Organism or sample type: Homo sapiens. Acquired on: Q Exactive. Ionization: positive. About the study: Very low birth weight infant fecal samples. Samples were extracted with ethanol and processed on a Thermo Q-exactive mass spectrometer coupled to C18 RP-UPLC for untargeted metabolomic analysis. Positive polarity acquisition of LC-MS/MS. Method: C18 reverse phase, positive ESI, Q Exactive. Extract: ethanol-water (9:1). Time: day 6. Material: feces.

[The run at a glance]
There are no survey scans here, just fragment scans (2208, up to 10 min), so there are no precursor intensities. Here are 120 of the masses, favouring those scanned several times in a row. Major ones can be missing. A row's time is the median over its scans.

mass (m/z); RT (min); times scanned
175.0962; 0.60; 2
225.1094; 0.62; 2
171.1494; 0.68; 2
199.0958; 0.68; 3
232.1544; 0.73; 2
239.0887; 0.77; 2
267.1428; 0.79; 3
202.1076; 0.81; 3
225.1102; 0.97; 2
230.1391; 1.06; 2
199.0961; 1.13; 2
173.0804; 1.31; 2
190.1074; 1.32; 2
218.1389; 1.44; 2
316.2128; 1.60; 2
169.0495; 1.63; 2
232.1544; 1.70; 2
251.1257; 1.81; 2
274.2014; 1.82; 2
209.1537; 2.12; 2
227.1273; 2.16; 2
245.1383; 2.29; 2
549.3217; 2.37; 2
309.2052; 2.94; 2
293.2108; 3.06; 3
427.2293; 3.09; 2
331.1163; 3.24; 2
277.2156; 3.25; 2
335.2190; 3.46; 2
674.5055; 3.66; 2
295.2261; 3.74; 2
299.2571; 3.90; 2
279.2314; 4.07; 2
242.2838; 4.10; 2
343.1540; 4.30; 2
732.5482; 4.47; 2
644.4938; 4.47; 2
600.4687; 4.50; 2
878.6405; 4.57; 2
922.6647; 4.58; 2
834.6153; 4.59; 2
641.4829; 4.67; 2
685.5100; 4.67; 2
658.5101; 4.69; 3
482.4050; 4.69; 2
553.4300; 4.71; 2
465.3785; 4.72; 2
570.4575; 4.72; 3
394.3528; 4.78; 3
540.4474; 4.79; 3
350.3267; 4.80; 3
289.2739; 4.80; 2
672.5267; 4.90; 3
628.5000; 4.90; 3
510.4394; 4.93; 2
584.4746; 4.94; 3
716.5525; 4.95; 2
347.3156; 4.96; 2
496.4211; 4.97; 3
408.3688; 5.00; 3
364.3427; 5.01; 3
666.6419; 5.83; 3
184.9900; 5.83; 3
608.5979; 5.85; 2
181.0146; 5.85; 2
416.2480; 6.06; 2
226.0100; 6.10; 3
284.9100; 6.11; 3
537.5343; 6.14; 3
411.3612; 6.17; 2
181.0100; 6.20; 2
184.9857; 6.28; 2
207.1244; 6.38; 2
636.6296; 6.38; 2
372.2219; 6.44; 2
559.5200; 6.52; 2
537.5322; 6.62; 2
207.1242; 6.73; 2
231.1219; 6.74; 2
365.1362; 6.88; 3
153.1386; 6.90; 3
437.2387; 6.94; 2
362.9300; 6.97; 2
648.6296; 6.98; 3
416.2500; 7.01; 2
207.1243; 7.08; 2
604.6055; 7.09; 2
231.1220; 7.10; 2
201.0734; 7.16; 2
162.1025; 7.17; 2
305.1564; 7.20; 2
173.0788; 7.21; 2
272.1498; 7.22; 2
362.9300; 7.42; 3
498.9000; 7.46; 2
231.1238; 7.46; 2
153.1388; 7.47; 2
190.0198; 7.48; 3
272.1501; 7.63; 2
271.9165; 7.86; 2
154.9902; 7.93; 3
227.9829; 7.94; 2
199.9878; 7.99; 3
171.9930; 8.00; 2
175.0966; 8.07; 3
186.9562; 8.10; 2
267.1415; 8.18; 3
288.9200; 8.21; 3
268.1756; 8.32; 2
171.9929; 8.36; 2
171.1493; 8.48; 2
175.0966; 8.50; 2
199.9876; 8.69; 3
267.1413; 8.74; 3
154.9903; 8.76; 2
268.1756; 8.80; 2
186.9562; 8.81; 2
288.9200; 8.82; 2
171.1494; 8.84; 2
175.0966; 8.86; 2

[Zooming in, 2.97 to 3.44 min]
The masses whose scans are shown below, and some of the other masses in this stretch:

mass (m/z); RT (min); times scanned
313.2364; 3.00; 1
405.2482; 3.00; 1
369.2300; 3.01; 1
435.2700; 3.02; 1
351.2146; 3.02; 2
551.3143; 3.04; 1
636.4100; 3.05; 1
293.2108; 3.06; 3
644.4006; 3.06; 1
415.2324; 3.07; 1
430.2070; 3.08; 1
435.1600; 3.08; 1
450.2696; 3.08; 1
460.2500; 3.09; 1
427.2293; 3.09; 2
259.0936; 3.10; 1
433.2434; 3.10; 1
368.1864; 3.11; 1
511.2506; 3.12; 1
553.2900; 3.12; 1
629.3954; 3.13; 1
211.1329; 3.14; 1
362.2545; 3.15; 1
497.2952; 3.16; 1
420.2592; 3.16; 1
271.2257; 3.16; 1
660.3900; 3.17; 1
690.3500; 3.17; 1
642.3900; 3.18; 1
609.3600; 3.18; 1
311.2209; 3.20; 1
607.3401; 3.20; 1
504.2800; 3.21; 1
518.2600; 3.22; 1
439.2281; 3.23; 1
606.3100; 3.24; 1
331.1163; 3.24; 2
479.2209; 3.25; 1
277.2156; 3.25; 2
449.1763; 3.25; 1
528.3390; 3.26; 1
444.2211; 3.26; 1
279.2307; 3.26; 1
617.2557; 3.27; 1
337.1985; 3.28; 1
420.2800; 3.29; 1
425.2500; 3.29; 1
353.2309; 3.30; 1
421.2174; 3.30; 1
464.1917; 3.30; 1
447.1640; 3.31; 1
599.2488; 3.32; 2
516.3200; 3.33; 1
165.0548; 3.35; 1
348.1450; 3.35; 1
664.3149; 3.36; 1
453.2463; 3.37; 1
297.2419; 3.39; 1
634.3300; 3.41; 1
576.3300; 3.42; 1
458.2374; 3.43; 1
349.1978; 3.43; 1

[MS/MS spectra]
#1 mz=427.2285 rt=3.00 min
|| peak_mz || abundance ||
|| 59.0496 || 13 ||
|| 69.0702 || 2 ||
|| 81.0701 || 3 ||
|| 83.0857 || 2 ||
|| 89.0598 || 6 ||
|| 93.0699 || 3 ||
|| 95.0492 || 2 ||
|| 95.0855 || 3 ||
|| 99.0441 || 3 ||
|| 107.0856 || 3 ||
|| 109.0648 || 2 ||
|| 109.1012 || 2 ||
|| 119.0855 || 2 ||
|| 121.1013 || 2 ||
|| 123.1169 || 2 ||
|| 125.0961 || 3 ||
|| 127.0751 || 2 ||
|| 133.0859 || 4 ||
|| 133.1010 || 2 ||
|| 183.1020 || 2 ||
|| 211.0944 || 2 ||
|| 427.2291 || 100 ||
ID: C20H36NaO8+; most likely C20H36O8 as [M+Na]+. No structure assigned. (p = 0.84).
Peak assignments: 427.2291 precursor | 211.0944 C9H16NaO4+ | 183.1020 C10H15O3+ | 127.0751 C7H11O2+ | 125.0961 C8H13O+ | 123.1169 C9H15+ | 121.1013 C9H13+ | 119.0855 C9H11+ | 109.1012 C8H13+ | 109.0648 C7H9O+ | 107.0856 C8H11+ | 99.0441 C5H7O2+ | 95.0855 C7H11+ | 95.0492 C6H7O+ | 93.0699 C7H9+ | 89.0598 C4H9O2+ | 83.0857 C6H11+ | 81.0701 C6H9+ | 69.0702 C5H9+ | 59.0496 C3H7O+

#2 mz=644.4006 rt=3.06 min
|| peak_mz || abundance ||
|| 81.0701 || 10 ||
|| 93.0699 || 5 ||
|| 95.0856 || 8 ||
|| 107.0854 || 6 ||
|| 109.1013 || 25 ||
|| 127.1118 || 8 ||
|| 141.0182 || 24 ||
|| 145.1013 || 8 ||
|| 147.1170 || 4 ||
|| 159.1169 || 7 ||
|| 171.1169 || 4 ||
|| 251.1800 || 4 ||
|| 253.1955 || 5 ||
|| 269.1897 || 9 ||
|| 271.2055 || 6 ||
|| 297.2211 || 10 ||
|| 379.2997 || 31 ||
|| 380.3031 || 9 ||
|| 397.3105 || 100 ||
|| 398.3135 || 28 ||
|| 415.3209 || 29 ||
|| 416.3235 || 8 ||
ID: C33H58NO11+; most likely C33H54O11 as [M+NH4]+. No structure assigned.

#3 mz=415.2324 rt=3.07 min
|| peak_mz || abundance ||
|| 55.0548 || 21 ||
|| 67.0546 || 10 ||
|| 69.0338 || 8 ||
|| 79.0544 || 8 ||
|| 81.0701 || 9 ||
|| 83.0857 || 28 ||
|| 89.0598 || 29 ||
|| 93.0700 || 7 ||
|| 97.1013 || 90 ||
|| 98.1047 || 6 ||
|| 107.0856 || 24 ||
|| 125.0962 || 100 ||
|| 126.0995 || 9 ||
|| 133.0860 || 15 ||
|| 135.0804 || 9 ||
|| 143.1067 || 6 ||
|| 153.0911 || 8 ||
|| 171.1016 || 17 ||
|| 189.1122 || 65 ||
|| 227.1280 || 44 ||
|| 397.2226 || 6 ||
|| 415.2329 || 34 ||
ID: The ion is C21H35O8+. (p = 0.94).
Peak assignments: 415.2329 precursor | 397.2226 C21H33O7+ (H2O lost) | 227.1280 C12H19O4+ | 189.1122 C9H17O4+ | 171.1016 C9H15O3+ | 153.0911 C9H13O2+ | 143.1067 C8H15O2+ | 135.0804 C9H11O+ | 125.0962 C8H13O+ | 107.0856 C8H11+ | 97.1013 C7H13+ | 93.0700 C7H9+ | 89.0598 C4H9O2+ | 83.0857 C6H11+ | 81.0701 C6H9+ | 79.0544 C6H7+ | 69.0338 C4H5O+ | 67.0546 C5H7+ | 55.0548 C4H7+

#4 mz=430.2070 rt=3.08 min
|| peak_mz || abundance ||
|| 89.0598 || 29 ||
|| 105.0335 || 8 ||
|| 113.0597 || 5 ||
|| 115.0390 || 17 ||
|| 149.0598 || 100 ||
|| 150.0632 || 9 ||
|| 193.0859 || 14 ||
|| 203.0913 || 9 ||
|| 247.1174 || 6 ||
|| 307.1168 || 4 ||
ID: C20H32NO9+; most likely C20H28O9 as [M+NH4]+. No structure assigned. (p = 0.96).
Possible structures for C20H28O9 [M+NH4]+ (probability): O=C(CCCC(=O)OCCOCCOC(=O)c1ccccc1)OCCOCCO (in silico), p=0.12 | none of these, p=0.88
Peak assignments: 247.1174 C11H19O6+ | 203.0913 C9H15O5+ | 193.0859 C11H13O3+ | 149.0598 C9H9O2+ | 115.0390 C5H7O3+ | 113.0597 C6H9O2+ | 105.0335 C7H5O+ | 89.0598 C4H9O2+

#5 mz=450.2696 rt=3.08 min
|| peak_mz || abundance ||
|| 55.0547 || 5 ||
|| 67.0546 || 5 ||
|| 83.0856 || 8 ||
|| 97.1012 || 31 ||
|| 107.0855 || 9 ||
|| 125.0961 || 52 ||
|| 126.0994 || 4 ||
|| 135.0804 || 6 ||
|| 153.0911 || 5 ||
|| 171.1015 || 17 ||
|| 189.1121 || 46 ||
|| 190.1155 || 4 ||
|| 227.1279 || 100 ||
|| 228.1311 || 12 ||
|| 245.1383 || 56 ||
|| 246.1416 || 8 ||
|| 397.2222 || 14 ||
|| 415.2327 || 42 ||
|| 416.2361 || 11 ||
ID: Tentative composition C21H40NO9+.
Peak assignments: 415.2327 C21H35O8+ (H2O + NH3 lost) | 397.2222 C21H33O7+ (2 H2O + NH3 lost) | 245.1383 C12H21O5+ | 227.1279 C12H19O4+ | 189.1121 C9H17O4+ | 171.1015 C9H15O3+ | 153.0911 C9H13O2+ | 135.0804 C9H11O+ | 125.0961 C8H13O+ | 107.0855 C8H11+ | 97.1012 C7H13+ | 83.0856 C6H11+ | 67.0546 C5H7+ | 55.0547 C4H7+

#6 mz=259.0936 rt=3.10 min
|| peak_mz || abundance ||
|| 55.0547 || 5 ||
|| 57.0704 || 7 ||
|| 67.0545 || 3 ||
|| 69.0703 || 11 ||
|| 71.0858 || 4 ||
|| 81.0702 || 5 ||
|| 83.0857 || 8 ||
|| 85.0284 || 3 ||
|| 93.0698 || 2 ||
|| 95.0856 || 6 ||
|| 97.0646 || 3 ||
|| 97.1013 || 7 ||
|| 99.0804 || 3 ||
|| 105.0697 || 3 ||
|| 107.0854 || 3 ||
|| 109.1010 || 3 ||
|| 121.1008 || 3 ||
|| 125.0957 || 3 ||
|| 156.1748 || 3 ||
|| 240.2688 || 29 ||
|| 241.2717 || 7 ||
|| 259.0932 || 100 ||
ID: C13H16NaO4+; most likely C13H16O4 as [M+Na]+. No structure assigned. (p = 0.84).
Peak assignments: 259.0932 precursor | 125.0957 C8H13O+ | 121.1008 C9H13+ | 109.1010 C8H13+ | 107.0854 C8H11+ | 105.0697 C8H9+ | 99.0804 C6H11O+ | 97.1013 C7H13+ | 97.0646 C6H9O+ | 95.0856 C7H11+ | 93.0698 C7H9+ | 85.0284 C4H5O2+ | 83.0857 C6H11+ | 81.0702 C6H9+ | 71.0858 C5H11+ | 69.0703 C5H9+ | 67.0545 C5H7+ | 57.0704 C4H9+ | 55.0547 C4H7+

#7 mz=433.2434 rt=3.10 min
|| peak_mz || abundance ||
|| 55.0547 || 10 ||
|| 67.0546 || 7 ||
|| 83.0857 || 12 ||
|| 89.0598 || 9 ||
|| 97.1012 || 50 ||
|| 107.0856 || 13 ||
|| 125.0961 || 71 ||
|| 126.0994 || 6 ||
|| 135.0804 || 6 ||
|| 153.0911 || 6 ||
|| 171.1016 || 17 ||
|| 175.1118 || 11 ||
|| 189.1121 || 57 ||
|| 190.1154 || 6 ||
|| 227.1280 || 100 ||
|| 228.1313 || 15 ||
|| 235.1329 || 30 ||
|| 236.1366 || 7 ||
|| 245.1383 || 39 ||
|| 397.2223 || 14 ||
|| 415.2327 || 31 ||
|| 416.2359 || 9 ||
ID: Tentative composition C21H37O9+.
Peak assignments: 415.2327 C21H35O8+ (H2O lost) | 397.2223 C21H33O7+ (2 H2O lost) | 245.1383 C12H21O5+ | 235.1329 C14H19O3+ | 227.1280 C12H19O4+ | 189.1121 C9H17O4+ | 175.1118 C12H15O+ | 171.1016 C9H15O3+ | 153.0911 C9H13O2+ | 135.0804 C9H11O+ | 125.0961 C8H13O+ | 107.0856 C8H11+ | 97.1012 C7H13+ | 89.0598 C4H9O2+ | 83.0857 C6H11+ | 67.0546 C5H7+ | 55.0547 C4H7+

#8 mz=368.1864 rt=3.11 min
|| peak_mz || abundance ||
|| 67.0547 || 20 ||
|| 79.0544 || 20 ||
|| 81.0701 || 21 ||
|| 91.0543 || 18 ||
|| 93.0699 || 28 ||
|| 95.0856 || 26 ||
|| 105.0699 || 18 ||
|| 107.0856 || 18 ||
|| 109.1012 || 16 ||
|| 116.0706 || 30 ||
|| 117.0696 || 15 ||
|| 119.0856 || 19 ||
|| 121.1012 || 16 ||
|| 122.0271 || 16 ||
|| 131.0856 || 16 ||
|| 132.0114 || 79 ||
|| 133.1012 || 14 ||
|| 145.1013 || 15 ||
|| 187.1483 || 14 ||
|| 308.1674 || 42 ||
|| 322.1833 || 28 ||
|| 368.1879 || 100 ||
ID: C19H30NO4S+; most likely C19H29NO4S as [M+H]+. No structure assigned. (p = 0.89).
Peak assignments: 368.1879 precursor | 322.1833 C18H28NO2S+ (CH2O2 lost) | 308.1674 C17H26NO2S+ (C2H4O2 lost) | 187.1483 C14H19+ | 145.1013 C11H13+ | 132.0114 C4H6NO2S+ | 131.0856 C10H11+ | 122.0271 C3H8NO2S+ | 121.1012 C9H13+ | 119.0856 C9H11+ | 117.0696 C9H9+ | 116.0706 C5H10NO2+ | 109.1012 C8H13+ | 107.0856 C8H11+ | 105.0699 C8H9+ | 95.0856 C7H11+ | 93.0699 C7H9+ | 91.0543 C7H7+ | 81.0701 C6H9+ | 79.0544 C6H7+ | 67.0547 C5H7+

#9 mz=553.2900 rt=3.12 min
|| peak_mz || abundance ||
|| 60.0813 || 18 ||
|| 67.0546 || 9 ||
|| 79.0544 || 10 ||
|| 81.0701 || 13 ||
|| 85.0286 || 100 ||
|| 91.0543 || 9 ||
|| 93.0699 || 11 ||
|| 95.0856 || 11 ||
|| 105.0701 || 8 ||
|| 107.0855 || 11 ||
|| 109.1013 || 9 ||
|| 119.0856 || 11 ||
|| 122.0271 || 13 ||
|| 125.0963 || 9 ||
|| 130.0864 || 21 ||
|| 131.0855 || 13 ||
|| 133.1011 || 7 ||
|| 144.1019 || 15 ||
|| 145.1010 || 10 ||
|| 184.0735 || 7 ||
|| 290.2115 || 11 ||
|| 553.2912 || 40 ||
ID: By mass alone: 145.1010 C11H13+, 131.0855 C10H11+, 119.0856 C9H11+, 109.1013 C8H13+, 107.0855 C8H11+, 105.0701 C8H9+, 95.0856 C7H11+, 93.0699 C7H9+, 91.0543 C7H7+, 85.0286 C4H5O2+, 81.0701 C6H9+, 79.0544 C6H7+, 67.0546 C5H7+, 60.0813 C3H10N+. Possible markers: 85.0286 (the acylcarnitine marker).

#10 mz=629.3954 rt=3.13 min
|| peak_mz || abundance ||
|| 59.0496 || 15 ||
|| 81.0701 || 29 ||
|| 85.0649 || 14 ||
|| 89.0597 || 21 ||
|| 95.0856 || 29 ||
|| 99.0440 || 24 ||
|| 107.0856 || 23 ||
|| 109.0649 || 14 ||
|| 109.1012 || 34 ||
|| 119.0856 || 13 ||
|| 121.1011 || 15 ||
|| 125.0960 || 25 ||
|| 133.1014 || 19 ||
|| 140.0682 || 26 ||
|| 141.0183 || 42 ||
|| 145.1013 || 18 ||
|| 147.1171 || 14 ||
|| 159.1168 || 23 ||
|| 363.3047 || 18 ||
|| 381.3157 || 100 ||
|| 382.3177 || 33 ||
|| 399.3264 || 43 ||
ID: C33H57O11+; most likely C33H56O11 as [M+H]+. No structure assigned. (p = 0.94).
Peak assignments: 399.3264 C27H43O2+ | 159.1168 C12H15+ | 147.1171 C11H15+ | 145.1013 C11H13+ | 141.0183 C6H5O4+ | 125.0960 C8H13O+ | 121.1011 C9H13+ | 119.0856 C9H11+ | 109.1012 C8H13+ | 109.0649 C7H9O+ | 107.0856 C8H11+ | 99.0440 C5H7O2+ | 95.0856 C7H11+ | 89.0597 C4H9O2+ | 85.0649 C5H9O+ | 81.0701 C6H9+ | 59.0496 C3H7O+

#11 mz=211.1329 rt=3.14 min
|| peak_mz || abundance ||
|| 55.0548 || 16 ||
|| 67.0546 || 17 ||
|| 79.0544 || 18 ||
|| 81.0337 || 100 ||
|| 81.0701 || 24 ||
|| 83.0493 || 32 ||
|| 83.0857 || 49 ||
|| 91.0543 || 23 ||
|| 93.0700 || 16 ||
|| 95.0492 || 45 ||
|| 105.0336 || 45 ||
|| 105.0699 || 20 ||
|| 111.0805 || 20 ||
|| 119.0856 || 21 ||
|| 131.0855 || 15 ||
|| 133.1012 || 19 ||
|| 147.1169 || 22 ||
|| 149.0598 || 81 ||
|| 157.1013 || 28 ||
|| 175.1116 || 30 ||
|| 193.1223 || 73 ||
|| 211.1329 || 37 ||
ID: The ion is C12H19O3+. (p = 1.00).
Peak assignments: 211.1329 precursor | 193.1223 C12H17O2+ (H2O lost) | 175.1116 C12H15O+ (2 H2O lost) | 157.1013 C12H13+ (3 H2O lost) | 149.0598 C9H9O2+ | 147.1169 C11H15+ (CH2O2 + H2O lost) | 131.0855 C10H11+ | 119.0856 C9H11+ (C3H8O3 lost) | 111.0805 C7H11O+ | 105.0699 C8H9+ | 105.0336 C7H5O+ | 95.0492 C6H7O+ | 93.0700 C7H9+ | 91.0543 C7H7+ | 83.0857 C6H11+ | 83.0493 C5H7O+ | 81.0701 C6H9+ | 81.0337 C5H5O+ | 79.0544 C6H7+ | 67.0546 C5H7+ | 55.0548 C4H7+

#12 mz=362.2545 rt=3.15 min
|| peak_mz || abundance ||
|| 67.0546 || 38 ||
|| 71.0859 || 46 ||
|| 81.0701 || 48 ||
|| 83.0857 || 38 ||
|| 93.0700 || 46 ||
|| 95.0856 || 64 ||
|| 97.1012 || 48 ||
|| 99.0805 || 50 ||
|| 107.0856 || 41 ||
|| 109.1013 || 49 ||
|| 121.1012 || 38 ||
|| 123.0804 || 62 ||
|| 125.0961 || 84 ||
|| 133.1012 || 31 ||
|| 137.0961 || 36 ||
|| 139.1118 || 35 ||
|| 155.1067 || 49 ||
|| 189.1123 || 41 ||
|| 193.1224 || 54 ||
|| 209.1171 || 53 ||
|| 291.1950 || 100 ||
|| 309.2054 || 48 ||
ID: C18H36NO6+; most likely C18H32O6 as [M+NH4]+. No structure assigned. (p = 1.00).
Peak assignments: 309.2054 C18H29O4+ (2 H2O + NH3 lost) | 291.1950 C18H27O3+ | 193.1224 C12H17O2+ | 189.1123 C9H17O4+ | 155.1067 C9H15O2+ | 139.1118 C9H15O+ | 137.0961 C9H13O+ | 125.0961 C8H13O+ | 123.0804 C8H11O+ | 121.1012 C9H13+ | 109.1013 C8H13+ | 107.0856 C8H11+ | 99.0805 C6H11O+ | 97.1012 C7H13+ | 95.0856 C7H11+ | 93.0700 C7H9+ | 83.0857 C6H11+ | 81.0701 C6H9+ | 71.0859 C5H11+ | 67.0546 C5H7+

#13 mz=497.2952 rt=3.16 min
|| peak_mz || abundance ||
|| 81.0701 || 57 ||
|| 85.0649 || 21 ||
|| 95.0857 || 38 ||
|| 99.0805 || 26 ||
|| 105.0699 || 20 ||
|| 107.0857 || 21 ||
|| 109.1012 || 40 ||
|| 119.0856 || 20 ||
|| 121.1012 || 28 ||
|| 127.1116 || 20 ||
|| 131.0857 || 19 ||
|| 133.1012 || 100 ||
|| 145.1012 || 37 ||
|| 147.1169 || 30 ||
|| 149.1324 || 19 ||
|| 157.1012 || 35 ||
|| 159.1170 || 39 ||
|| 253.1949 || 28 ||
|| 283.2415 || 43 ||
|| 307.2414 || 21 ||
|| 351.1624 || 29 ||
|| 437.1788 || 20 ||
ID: By mass alone: 159.1170 C12H15+, 157.1012 C12H13+, 149.1324 C11H17+, 147.1169 C11H15+, 145.1012 C11H13+, 131.0857 C10H11+, 121.1012 C9H13+, 119.0856 C9H11+, 109.1012 C8H13+, 107.0857 C8H11+, 105.0699 C8H9+, 95.0857 C7H11+, 81.0701 C6H9+. Ranked ion formulas (unconfirmed): C23H45O11+, score 0.43.

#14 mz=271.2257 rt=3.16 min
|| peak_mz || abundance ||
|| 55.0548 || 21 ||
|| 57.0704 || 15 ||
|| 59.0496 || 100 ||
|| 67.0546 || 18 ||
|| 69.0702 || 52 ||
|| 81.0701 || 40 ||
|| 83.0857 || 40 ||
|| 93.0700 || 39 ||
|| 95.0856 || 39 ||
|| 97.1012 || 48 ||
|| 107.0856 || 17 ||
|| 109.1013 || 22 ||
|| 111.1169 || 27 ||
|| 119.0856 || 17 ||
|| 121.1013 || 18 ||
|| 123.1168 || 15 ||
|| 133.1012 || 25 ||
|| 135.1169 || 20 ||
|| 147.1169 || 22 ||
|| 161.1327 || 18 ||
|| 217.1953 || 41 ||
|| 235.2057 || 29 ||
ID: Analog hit: FA 18:2;O | [M+H]+ | delta -26.0157 | -C2H2. Likely C16H30O3, observed as [M+H]+. The scaffold is a hypothesis.
Peak assignments: 235.2057 C16H27O+ (2 H2O lost) | 217.1953 C16H25+ (3 H2O lost) | 147.1169 C11H15+ | 135.1169 C10H15+ | 123.1168 C9H15+ | 121.1013 C9H13+ | 119.0856 C9H11+ | 111.1169 C8H15+ | 109.1013 C8H13+ | 107.0856 C8H11+ | 97.1012 C7H13+ | 95.0856 C7H11+ | 93.0700 C7H9+ | 83.0857 C6H11+ | 81.0701 C6H9+ | 69.0702 C5H9+ | 67.0546 C5H7+ | 59.0496 C3H7O+ | 57.0704 C4H9+ | 55.0548 C4H7+

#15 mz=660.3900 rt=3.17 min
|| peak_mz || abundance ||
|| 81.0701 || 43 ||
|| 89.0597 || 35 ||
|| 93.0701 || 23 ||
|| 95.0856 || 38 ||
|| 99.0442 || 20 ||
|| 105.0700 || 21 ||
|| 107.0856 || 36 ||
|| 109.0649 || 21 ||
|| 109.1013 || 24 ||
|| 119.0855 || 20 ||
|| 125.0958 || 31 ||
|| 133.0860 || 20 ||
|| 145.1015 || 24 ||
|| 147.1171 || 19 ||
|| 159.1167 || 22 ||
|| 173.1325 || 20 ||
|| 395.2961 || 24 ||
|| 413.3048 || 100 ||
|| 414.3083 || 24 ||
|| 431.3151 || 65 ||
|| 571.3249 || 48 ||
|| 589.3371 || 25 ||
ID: By mass alone: 173.1325 C13H17+, 159.1167 C12H15+, 147.1171 C11H15+, 145.1015 C11H13+, 119.0855 C9H11+, 109.1013 C8H13+, 107.0856 C8H11+, 105.0700 C8H9+, 95.0856 C7H11+, 93.0701 C7H9+, 89.0597 C4H9O2+, 81.0701 C6H9+. Possible markers: 89.0597 (polyethylene glycol unit).

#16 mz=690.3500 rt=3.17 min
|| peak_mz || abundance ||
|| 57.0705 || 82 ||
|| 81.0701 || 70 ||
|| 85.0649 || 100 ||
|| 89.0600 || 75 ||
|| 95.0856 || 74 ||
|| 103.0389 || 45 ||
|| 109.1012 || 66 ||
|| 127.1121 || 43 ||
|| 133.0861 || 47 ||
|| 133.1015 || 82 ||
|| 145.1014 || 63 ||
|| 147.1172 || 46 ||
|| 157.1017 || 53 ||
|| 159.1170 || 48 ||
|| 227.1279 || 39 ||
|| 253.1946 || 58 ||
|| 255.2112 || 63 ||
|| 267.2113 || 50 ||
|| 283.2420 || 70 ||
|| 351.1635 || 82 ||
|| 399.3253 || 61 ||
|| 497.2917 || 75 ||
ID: By mass alone: 159.1170 C12H15+, 157.1017 C12H13+, 147.1172 C11H15+, 145.1014 C11H13+, 109.1012 C8H13+, 103.0389 C4H7O3+, 95.0856 C7H11+, 89.0600 C4H9O2+, 81.0701 C6H9+, 57.0705 C4H9+. Possible markers: 89.0600 (polyethylene glycol unit). Ranked ion formulas (unconfirmed): C36H52NO12+, score 0.17.

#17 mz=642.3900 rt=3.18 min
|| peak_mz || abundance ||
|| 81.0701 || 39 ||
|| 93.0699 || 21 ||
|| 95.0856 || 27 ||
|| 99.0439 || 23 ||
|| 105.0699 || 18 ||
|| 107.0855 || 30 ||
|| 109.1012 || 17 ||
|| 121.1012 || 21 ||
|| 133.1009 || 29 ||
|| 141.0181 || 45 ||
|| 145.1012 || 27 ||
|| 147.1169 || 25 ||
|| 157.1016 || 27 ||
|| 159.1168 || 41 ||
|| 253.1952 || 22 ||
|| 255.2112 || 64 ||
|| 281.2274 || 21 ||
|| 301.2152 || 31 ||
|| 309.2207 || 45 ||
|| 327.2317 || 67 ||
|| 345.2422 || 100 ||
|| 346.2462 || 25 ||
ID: By mass alone: 159.1168 C12H15+, 157.1016 C12H13+, 147.1169 C11H15+, 145.1012 C11H13+, 121.1012 C9H13+, 109.1012 C8H13+, 107.0855 C8H11+, 105.0699 C8H9+, 95.0856 C7H11+, 93.0699 C7H9+, 81.0701 C6H9+.

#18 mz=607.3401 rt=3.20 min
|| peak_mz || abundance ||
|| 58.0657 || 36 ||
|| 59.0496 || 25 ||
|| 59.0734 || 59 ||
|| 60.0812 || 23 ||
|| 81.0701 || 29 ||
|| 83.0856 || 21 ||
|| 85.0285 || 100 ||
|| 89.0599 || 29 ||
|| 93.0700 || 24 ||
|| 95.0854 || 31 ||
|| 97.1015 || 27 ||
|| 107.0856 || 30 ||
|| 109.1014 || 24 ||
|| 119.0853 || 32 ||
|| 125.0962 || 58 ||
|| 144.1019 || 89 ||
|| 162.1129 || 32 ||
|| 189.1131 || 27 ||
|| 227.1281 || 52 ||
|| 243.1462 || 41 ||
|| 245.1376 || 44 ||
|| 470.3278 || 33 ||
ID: By mass alone: 119.0853 C9H11+, 109.1014 C8H13+, 107.0856 C8H11+, 97.1015 C7H13+, 95.0854 C7H11+, 93.0700 C7H9+, 89.0599 C4H9O2+, 85.0285 C4H5O2+, 83.0856 C6H11+, 81.0701 C6H9+, 60.0812 C3H10N+, 59.0496 C3H7O+, 58.0657 C3H8N+. Possible markers: 89.0599 (polyethylene glycol unit), 85.0285 (the acylcarnitine marker).

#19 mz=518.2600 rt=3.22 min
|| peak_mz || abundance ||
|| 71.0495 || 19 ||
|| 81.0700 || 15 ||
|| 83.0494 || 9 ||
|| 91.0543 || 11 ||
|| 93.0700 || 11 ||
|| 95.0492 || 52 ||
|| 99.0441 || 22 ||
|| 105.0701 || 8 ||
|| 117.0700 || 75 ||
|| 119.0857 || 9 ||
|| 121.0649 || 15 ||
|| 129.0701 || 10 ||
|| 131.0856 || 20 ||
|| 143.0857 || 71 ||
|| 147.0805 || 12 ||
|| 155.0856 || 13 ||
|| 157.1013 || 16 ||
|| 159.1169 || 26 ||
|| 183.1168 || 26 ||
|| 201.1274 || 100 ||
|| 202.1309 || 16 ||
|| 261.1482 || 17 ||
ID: C24H40NO11+; most likely C24H36O11 as [M+NH4]+. No structure assigned. (p = 0.96).
Peak assignments: 261.1482 C16H21O3+ | 201.1274 C14H17O+ | 183.1168 C14H15+ | 159.1169 C12H15+ | 157.1013 C12H13+ | 155.0856 C12H11+ | 147.0805 C10H11O+ | 143.0857 C11H11+ | 131.0856 C10H11+ | 129.0701 C10H9+ | 121.0649 C8H9O+ | 119.0857 C9H11+ | 117.0700 C9H9+ | 105.0701 C8H9+ | 99.0441 C5H7O2+ | 95.0492 C6H7O+ | 93.0700 C7H9+ | 91.0543 C7H7+ | 83.0494 C5H7O+ | 81.0700 C6H9+ | 71.0495 C4H7O+

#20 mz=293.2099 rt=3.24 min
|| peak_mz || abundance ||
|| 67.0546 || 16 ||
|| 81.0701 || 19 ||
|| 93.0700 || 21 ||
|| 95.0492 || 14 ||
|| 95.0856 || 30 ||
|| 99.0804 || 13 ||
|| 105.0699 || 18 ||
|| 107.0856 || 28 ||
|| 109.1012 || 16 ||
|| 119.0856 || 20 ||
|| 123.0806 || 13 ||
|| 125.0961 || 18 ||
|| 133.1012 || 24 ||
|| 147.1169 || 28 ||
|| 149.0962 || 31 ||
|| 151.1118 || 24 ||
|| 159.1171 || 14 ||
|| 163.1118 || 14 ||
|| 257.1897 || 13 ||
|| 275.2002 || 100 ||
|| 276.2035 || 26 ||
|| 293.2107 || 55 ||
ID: The ion is C18H29O3+. (p = 1.00).
Peak assignments: 293.2107 precursor | 275.2002 C18H27O2+ (H2O lost) | 257.1897 C18H25O+ (2 H2O lost) | 163.1118 C11H15O+ | 159.1171 C12H15+ | 151.1118 C10H15O+ | 149.0962 C10H13O+ | 147.1169 C11H15+ | 125.0961 C8H13O+ | 123.0806 C8H11O+ | 119.0856 C9H11+ | 109.1012 C8H13+ | 107.0856 C8H11+ | 105.0699 C8H9+ | 99.0804 C6H11O+ | 95.0856 C7H11+ | 95.0492 C6H7O+ | 93.0700 C7H9+ | 81.0701 C6H9+ | 67.0546 C5H7+

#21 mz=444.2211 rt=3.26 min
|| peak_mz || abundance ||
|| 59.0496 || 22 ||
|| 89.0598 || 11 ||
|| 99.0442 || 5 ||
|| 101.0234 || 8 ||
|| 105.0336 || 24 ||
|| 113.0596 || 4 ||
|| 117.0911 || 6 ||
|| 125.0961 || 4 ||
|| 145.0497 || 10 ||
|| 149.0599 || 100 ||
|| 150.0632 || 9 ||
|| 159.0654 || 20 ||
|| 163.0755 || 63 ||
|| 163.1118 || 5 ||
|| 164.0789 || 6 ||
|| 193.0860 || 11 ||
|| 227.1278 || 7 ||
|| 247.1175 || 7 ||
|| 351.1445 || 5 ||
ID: C21H34NO9+; most likely C21H30O9 as [M+NH4]+. No structure assigned. (p = 0.96).
Peak assignments: 351.1445 C18H23O7+ | 247.1175 C11H19O6+ | 227.1278 C12H19O4+ | 193.0860 C11H13O3+ | 163.1118 C11H15O+ | 163.0755 C10H11O2+ | 159.0654 C7H11O4+ | 149.0599 C9H9O2+ | 145.0497 C6H9O4+ | 125.0961 C8H13O+ | 117.0911 C6H13O2+ | 113.0596 C6H9O2+ | 105.0336 C7H5O+ | 101.0234 C4H5O3+ | 99.0442 C5H7O2+ | 89.0598 C4H9O2+ | 59.0496 C3H7O+

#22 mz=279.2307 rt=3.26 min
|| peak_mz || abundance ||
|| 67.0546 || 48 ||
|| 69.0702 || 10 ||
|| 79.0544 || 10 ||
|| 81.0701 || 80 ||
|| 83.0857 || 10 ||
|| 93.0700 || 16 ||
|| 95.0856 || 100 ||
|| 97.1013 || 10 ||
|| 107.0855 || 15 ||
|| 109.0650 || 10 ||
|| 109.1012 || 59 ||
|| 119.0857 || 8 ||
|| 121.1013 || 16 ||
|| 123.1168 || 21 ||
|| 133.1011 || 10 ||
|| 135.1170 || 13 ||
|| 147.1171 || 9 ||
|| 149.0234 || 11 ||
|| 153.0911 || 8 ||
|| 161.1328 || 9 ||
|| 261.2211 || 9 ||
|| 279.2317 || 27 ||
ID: The ion is C18H31O2+. (p = 1.00). Likely class: Fatty Acyls.
Peak assignments: 279.2317 precursor | 261.2211 C18H29O+ (H2O lost) | 161.1328 C12H17+ | 153.0911 C9H13O2+ | 147.1171 C11H15+ | 135.1170 C10H15+ | 123.1168 C9H15+ | 121.1013 C9H13+ | 119.0857 C9H11+ | 109.1012 C8H13+ | 109.0650 C7H9O+ | 107.0855 C8H11+ | 97.1013 C7H13+ | 95.0856 C7H11+ | 93.0700 C7H9+ | 83.0857 C6H11+ | 81.0701 C6H9+ | 79.0544 C6H7+ | 69.0702 C5H9+ | 67.0546 C5H7+

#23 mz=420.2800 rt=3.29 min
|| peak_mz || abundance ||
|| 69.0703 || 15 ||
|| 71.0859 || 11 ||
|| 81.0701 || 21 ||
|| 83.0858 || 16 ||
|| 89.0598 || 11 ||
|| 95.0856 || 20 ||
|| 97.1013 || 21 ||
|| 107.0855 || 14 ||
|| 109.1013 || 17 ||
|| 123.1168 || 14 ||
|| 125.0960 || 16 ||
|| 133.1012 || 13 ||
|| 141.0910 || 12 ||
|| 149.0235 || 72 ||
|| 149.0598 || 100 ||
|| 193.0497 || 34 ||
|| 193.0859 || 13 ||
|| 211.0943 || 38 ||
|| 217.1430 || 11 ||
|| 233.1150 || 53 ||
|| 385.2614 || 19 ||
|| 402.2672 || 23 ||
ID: C21H42NO5S+; most likely C21H41NO5S as [M+H]+. No structure assigned. A better scan would help confirm this. (p = 0.85).
Peak assignments: 402.2672 C21H40NO4S+ (H2O lost) | 217.1430 C11H21O4+ | 193.0859 C11H13O3+ | 149.0598 C9H9O2+ | 149.0235 C8H5O3+ | 141.0910 C8H13O2+ | 125.0960 C8H13O+ | 123.1168 C9H15+ | 109.1013 C8H13+ | 107.0855 C8H11+ | 97.1013 C7H13+ | 95.0856 C7H11+ | 83.0858 C6H11+ | 81.0701 C6H9+ | 71.0859 C5H11+ | 69.0703 C5H9+

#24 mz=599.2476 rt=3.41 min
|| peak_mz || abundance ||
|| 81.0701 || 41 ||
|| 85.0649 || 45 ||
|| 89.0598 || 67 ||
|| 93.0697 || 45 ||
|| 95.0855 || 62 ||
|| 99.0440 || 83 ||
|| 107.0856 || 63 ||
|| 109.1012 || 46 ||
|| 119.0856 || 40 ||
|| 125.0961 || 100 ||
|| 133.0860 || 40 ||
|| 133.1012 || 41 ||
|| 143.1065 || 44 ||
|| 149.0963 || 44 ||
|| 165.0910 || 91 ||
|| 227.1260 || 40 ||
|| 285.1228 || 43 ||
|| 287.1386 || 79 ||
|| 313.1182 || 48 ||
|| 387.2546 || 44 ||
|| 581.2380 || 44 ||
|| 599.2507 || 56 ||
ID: Tentative composition C33H35N4O7+. A better scan would help confirm this. (p = 0.69).
Possible structures for C33H34N4O7 [M+H]+ (probability): C=CC1=C(C)C(=Cc2[nH]c(C(=O)c3[nH]c(C=C4NC(=O)C(C)=C4C=C)c(C)c3CCC(=O)O)c(CCC(=O)O)c2C)NC1=O, p=0.21 | none of these, p=0.79
Peak assignments: 599.2507 precursor | 581.2380 C33H33N4O6+ (H2O lost) | 387.2546 C25H31N4+ | 313.1182 C17H17N2O4+ | 287.1386 C16H19N2O3+ | 285.1228 C16H17N2O3+ | 227.1260 C10H17N3O3+• | 165.0910 C10H13O2+ | 149.0963 C10H13O+ | 143.1065 C8H15O2+ | 125.0961 C8H13O+ | 119.0856 C9H11+ | 109.1012 C8H13+ | 107.0856 C8H11+ | 99.0440 C5H7O2+ | 95.0855 C7H11+ | 93.0697 C7H9+ | 85.0649 C5H9O+ | 81.0701 C6H9+

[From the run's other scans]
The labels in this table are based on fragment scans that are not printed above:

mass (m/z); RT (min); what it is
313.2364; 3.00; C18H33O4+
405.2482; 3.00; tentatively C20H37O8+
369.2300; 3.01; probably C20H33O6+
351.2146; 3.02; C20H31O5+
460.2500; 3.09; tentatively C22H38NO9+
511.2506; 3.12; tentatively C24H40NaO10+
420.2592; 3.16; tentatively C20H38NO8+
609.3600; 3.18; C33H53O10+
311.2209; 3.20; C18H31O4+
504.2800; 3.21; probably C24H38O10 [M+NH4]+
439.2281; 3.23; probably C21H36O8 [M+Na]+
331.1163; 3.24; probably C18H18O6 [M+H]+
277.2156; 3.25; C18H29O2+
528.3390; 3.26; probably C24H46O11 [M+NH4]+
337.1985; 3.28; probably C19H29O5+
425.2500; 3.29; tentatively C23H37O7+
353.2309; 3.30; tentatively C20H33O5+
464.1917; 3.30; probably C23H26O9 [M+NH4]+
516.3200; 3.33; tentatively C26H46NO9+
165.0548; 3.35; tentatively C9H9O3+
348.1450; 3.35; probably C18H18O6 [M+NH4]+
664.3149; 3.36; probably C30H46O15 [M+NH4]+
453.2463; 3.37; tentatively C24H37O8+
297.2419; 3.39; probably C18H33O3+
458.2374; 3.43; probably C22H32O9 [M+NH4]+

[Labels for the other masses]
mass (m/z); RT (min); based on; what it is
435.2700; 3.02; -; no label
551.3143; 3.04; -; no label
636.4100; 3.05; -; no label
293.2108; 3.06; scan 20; C18H29O3+
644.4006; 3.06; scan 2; probably C33H54O11 [M+NH4]+
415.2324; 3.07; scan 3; C21H35O8+
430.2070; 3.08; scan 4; probably C20H28O9 [M+NH4]+
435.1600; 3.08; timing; probably [M+Na]+ of the molecule that gives 430.2070 (C20H28O9)
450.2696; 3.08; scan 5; tentatively C21H40NO9+
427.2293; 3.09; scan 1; probably C20H36O8 [M+Na]+
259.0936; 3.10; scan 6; probably C13H16O4 [M+Na]+
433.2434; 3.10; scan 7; tentatively C21H37O9+
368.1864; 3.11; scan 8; probably C19H29NO4S [M+H]+
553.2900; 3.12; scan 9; no label
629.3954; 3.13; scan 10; probably C33H56O11 [M+H]+
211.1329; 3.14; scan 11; C12H19O3+
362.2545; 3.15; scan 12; probably C18H32O6 [M+NH4]+
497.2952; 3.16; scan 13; no label
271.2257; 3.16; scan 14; probably C16H30O3 [M+H]+
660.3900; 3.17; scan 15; no label
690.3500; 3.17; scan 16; no label
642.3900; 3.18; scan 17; no label
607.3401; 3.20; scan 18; no label
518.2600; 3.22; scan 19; probably C24H36O11 [M+NH4]+
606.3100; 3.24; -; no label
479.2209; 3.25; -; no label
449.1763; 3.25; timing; probably [M+Na]+ of the molecule that gives 444.2211 (C21H30O9)
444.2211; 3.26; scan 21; probably C21H30O9 [M+NH4]+
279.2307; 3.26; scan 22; C18H31O2+
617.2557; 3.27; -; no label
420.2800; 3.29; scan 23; probably C21H41NO5S [M+H]+
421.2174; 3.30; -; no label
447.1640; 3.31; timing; probably [M+H]+ of the molecule that gives 464.1917 (C23H26O9)
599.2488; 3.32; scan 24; tentatively C33H35N4O7+
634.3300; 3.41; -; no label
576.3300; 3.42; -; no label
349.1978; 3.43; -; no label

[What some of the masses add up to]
- At 3.08 min, 2 masses probably come from one molecule, C20H28O9: 430.2070 [M+NH4]+ and 435.1600 [M+Na]+.
- At 3.26 min, 2 masses probably come from one molecule, C21H30O9: 444.2211 [M+NH4]+ and 449.1763 [M+Na]+.
- At 3.30 min, 2 masses probably come from one molecule, C23H26O9: 464.1917 [M+NH4]+ and 447.1640 [M+H]+.